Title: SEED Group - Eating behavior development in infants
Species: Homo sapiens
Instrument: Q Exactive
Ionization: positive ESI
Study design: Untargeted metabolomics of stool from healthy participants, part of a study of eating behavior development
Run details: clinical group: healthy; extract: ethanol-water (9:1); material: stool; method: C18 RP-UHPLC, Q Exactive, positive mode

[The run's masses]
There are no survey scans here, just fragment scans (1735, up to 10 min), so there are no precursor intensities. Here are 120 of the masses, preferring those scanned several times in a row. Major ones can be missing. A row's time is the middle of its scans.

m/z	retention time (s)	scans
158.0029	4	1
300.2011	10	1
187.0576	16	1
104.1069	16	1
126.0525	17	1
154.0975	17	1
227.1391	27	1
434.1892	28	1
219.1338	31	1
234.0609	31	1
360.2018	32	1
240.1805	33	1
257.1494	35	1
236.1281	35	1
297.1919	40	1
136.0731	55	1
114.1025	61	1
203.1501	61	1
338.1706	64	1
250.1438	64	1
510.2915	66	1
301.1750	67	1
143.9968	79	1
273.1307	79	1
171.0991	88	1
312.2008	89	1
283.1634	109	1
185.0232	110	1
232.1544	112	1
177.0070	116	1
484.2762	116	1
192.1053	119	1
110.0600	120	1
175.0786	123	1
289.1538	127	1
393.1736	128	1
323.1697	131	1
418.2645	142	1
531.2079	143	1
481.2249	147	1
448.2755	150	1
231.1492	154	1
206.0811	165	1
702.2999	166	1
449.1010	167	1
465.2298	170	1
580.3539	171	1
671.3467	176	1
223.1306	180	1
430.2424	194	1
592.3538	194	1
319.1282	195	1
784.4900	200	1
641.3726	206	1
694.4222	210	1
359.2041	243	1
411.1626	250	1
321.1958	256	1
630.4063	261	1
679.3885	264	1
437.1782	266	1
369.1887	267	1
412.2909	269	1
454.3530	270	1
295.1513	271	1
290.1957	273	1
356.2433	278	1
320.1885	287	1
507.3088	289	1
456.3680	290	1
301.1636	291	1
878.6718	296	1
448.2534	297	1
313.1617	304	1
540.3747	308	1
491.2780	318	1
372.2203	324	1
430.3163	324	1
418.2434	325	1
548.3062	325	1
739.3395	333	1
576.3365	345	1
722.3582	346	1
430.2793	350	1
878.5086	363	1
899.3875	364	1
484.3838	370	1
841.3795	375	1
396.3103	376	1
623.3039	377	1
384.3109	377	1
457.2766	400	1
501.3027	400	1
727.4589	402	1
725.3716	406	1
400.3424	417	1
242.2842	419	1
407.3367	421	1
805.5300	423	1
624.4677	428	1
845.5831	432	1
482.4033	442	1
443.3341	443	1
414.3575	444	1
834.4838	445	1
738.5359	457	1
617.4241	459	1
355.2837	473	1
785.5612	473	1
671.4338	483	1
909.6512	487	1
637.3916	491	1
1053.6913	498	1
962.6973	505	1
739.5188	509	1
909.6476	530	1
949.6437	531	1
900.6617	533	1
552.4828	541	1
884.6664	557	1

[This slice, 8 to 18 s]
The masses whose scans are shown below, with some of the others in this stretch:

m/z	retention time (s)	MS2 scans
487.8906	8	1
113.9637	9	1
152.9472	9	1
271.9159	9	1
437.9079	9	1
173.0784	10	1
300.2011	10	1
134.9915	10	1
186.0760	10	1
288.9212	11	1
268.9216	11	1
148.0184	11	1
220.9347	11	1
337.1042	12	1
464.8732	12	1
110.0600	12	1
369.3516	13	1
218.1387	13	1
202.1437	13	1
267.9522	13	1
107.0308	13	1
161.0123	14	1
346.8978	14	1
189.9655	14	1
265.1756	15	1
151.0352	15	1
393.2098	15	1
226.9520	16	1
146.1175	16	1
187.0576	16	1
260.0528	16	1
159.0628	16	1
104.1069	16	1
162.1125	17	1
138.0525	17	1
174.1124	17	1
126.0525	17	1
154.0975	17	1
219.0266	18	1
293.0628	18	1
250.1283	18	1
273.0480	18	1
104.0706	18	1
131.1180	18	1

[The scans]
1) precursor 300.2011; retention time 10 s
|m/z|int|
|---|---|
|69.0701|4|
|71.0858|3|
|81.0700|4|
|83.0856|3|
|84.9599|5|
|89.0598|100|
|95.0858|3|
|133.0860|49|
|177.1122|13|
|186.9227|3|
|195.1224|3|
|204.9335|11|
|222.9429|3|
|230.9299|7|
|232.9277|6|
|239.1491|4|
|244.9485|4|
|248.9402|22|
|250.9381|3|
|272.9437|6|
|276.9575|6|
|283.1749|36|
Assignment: Likely Hexaethylene glycol, OCCOCCOCCOCCOCCOCCO (C12H26O7, [M+NH4]+). Class: Organooxygen compounds.
Possible structures for C12H26O7 [M+NH4]+ (probability): Hexaethylene glycol, OCCOCCOCCOCCOCCOCCO 89%; something else 11%

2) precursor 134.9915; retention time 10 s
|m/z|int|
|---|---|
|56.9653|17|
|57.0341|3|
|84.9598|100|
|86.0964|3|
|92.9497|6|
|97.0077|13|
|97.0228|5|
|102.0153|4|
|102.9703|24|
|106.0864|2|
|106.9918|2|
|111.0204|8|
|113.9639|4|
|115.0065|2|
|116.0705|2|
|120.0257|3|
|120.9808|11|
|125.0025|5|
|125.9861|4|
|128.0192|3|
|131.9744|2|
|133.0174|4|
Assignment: Likely inorganic or metal-containing ion. A better scan would help confirm this.

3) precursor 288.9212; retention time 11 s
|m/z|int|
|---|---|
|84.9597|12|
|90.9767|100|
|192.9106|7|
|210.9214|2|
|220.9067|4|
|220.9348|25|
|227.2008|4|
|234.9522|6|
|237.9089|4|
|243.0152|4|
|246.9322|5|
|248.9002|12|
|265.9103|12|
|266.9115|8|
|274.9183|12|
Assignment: Likely inorganic or metal-containing ion.

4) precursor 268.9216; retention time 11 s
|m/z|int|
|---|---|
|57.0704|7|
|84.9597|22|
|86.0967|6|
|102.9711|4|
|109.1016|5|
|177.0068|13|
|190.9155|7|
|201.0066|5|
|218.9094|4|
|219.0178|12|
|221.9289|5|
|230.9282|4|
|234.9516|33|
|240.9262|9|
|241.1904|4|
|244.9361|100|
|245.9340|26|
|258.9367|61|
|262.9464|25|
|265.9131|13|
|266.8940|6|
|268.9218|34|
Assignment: Likely inorganic or metal-containing ion.

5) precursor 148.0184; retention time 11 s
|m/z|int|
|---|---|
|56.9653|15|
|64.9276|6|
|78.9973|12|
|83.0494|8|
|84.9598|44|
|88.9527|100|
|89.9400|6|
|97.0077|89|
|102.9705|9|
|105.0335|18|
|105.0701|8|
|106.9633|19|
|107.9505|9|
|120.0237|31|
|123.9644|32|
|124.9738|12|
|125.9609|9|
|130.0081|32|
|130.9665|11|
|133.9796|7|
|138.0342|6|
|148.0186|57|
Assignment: Losses from the precursor: H2O to 130.0081, CO to 120.0237. By mass alone: 83.0494 C5H7O+.

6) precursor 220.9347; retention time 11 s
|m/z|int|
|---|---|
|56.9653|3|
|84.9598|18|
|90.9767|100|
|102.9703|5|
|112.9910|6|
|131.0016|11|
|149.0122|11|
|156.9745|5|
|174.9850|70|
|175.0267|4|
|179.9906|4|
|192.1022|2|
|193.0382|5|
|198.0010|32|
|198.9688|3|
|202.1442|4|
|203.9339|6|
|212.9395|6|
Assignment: Likely inorganic or metal-containing ion.

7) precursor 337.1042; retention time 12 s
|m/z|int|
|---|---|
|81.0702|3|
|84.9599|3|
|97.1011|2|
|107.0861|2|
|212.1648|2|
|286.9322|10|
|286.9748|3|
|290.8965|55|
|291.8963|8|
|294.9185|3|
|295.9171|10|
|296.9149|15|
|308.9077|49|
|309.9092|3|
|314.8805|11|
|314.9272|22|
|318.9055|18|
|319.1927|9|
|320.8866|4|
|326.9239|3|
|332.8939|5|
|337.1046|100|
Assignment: The ion is C18H18NaO5+. Another ion of the same compound would help confirm this. Much of the strong signal is not assigned to this ion.

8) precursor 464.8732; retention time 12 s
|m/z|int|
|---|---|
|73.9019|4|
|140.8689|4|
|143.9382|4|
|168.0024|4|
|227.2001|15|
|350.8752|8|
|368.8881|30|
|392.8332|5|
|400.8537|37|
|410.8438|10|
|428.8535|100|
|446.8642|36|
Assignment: Likely inorganic or metal-containing ion.

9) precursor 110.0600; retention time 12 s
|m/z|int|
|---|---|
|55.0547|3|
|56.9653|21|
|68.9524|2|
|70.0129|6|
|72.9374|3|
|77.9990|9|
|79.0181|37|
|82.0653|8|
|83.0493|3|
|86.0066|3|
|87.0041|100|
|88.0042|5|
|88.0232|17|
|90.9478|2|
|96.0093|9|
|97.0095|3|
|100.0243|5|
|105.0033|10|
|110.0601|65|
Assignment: Ion formula probably C6H8NO+. A better scan would help confirm this. Much of the strong signal is not assigned to this ion.

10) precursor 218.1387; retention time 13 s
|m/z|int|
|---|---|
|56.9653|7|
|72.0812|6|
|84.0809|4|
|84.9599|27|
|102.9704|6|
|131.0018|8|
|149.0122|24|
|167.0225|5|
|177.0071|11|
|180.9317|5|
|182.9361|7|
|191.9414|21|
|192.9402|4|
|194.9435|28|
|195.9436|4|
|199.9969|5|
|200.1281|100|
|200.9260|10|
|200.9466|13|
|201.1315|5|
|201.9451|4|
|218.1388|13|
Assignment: Ion formula probably C10H20NO4+.

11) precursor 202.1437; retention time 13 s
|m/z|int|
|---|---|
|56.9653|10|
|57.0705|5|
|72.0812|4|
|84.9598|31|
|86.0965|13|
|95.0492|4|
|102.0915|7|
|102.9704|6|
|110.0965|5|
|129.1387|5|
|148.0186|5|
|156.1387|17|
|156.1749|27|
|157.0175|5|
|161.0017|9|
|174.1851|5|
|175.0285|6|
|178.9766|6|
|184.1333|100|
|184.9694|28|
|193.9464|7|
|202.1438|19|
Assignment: Ion formula probably C10H20NO3+.

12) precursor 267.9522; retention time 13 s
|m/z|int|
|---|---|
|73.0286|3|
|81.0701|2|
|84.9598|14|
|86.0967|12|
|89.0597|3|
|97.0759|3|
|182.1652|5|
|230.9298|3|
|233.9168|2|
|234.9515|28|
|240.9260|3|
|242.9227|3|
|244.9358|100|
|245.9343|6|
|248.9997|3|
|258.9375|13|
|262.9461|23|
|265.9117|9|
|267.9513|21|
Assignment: Likely inorganic or metal-containing ion.

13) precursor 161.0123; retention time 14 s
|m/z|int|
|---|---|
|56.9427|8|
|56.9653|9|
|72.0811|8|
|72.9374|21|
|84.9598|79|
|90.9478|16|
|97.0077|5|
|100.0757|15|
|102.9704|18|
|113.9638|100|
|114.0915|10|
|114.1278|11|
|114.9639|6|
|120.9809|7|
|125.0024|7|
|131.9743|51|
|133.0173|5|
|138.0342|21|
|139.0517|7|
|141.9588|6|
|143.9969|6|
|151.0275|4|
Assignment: Likely calcium adduct ion: CaC4H9O4+. A better scan would help confirm this.

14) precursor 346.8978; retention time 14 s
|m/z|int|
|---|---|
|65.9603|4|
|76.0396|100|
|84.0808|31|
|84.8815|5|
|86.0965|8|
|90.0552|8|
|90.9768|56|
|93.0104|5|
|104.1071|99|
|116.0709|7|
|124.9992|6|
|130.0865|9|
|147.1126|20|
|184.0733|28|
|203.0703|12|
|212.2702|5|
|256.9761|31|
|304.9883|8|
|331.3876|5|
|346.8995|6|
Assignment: By mass alone: 130.0865 C6H12NO2+, 104.1071 C5H14NO+, 86.0965 C5H12N+, 84.0808 C5H10N+, 76.0396 C2H6NO2+. Often a marker: 104.1071 (choline), 84.0808 (lysine or pipecolate immonium); isomers are possible.

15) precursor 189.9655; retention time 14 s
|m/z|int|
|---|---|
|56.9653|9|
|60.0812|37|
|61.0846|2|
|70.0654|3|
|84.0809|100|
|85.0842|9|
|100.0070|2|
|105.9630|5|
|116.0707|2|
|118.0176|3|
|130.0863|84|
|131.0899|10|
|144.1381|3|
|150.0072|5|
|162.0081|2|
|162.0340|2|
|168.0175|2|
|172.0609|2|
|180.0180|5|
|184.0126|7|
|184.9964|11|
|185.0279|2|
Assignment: Likely inorganic or metal-containing ion. A better scan would help confirm this.

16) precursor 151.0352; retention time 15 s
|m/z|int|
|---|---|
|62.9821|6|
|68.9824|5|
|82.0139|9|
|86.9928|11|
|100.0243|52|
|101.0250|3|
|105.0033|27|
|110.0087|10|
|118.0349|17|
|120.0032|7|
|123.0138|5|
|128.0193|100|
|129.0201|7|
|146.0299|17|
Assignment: Likely magnesium adduct ion: MgC5H7N2O2+.

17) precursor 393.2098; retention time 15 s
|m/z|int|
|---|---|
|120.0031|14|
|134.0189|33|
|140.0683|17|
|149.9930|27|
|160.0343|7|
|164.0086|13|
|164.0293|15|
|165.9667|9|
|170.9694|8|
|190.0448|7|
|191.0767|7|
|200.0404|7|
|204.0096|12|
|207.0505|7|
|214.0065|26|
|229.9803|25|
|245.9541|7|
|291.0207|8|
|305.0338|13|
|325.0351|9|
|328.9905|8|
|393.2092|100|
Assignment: Ion formula probably C16H34NaO9+. Another ion of the same compound would help confirm this.

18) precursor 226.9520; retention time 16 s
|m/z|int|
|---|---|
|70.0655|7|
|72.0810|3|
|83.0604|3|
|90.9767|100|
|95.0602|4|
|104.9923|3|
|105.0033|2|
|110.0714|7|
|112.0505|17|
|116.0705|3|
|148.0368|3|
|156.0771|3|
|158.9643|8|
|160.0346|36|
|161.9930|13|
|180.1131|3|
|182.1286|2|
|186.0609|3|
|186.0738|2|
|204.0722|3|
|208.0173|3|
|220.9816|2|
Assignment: Likely salt cluster ion. A better scan would help confirm this.

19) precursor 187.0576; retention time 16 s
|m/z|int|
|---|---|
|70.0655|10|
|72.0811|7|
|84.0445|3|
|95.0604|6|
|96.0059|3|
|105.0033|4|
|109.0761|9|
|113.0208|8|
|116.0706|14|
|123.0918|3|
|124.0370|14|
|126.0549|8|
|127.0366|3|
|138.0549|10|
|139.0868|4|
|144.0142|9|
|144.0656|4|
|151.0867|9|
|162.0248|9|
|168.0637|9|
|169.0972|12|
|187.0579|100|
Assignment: Losses from the precursor: C2H4O2 to 127.0366. By mass alone: 95.0604 C5H7N2+, 84.0445 C4H6NO+. Often a marker: 84.0445 (glutamate or glutamine fragment); isomers are possible.

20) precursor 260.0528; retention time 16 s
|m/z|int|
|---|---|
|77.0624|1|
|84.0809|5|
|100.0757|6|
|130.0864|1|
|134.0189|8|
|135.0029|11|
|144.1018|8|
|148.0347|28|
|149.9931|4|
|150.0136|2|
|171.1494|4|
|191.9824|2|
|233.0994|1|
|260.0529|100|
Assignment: Likely inorganic or metal-containing ion. A better scan would help confirm this.

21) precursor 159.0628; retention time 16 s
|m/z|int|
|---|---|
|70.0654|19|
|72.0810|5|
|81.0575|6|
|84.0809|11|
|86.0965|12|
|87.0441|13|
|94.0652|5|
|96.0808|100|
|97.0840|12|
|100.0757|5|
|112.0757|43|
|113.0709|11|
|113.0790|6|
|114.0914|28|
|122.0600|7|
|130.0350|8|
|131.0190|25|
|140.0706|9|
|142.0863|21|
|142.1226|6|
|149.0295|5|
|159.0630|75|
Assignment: By mass alone: 113.0709 C5H9N2O+, 94.0652 C6H8N+, 87.0441 C4H7O2+.

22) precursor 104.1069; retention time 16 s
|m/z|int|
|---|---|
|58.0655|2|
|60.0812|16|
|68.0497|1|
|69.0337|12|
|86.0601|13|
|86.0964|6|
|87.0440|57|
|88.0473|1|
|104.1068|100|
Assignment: The ion is C5H14NO+.

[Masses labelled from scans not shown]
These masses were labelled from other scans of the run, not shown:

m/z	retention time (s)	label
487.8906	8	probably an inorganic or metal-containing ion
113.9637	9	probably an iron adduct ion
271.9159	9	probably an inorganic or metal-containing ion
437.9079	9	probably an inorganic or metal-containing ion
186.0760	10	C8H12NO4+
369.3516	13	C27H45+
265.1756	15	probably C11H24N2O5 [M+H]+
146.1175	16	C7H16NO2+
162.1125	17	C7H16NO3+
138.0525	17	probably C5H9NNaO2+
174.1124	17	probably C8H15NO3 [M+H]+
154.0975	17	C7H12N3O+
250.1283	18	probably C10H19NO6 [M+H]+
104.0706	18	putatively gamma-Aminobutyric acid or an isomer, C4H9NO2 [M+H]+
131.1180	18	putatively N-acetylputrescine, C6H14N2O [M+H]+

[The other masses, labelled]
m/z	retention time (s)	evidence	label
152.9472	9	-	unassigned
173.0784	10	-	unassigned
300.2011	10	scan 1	likely Hexaethylene glycol, C12H26O7 [M+NH4]+, usually a lab contaminant
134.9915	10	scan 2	probably an inorganic or metal-containing ion
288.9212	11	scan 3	probably an inorganic or metal-containing ion
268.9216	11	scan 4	probably an inorganic or metal-containing ion
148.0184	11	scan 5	unassigned
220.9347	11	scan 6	probably an inorganic or metal-containing ion
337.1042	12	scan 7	probably C18H18NaO5+ (the spectrum may be mixed)
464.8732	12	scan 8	probably an inorganic or metal-containing ion
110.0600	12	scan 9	tentatively C6H8NO+ (the spectrum may be mixed)
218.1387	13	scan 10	tentatively C10H20NO4+
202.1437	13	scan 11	tentatively C10H20NO3+
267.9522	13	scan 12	probably an inorganic or metal-containing ion
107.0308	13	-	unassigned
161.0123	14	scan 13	probably a calcium adduct ion
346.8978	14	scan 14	unassigned
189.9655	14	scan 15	probably an inorganic or metal-containing ion
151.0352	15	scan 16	probably a magnesium adduct ion
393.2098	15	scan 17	tentatively C16H34NaO9+
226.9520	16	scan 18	probably a salt cluster ion
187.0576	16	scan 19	unassigned
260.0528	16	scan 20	probably an inorganic or metal-containing ion
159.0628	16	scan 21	unassigned
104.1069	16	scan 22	probably C5H14NO+
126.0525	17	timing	probably [M+Na]+ of the molecule that gives 104.0706 (putatively gamma-Aminobutyric acid or an isomer)
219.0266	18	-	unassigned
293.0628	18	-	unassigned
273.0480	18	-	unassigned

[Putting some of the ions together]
- At 18 s, 2 masses probably come from one molecule, putatively gamma-Aminobutyric acid or an isomer (C4H9NO2): 104.0706 [M+H]+ and 126.0525 [M+Na]+.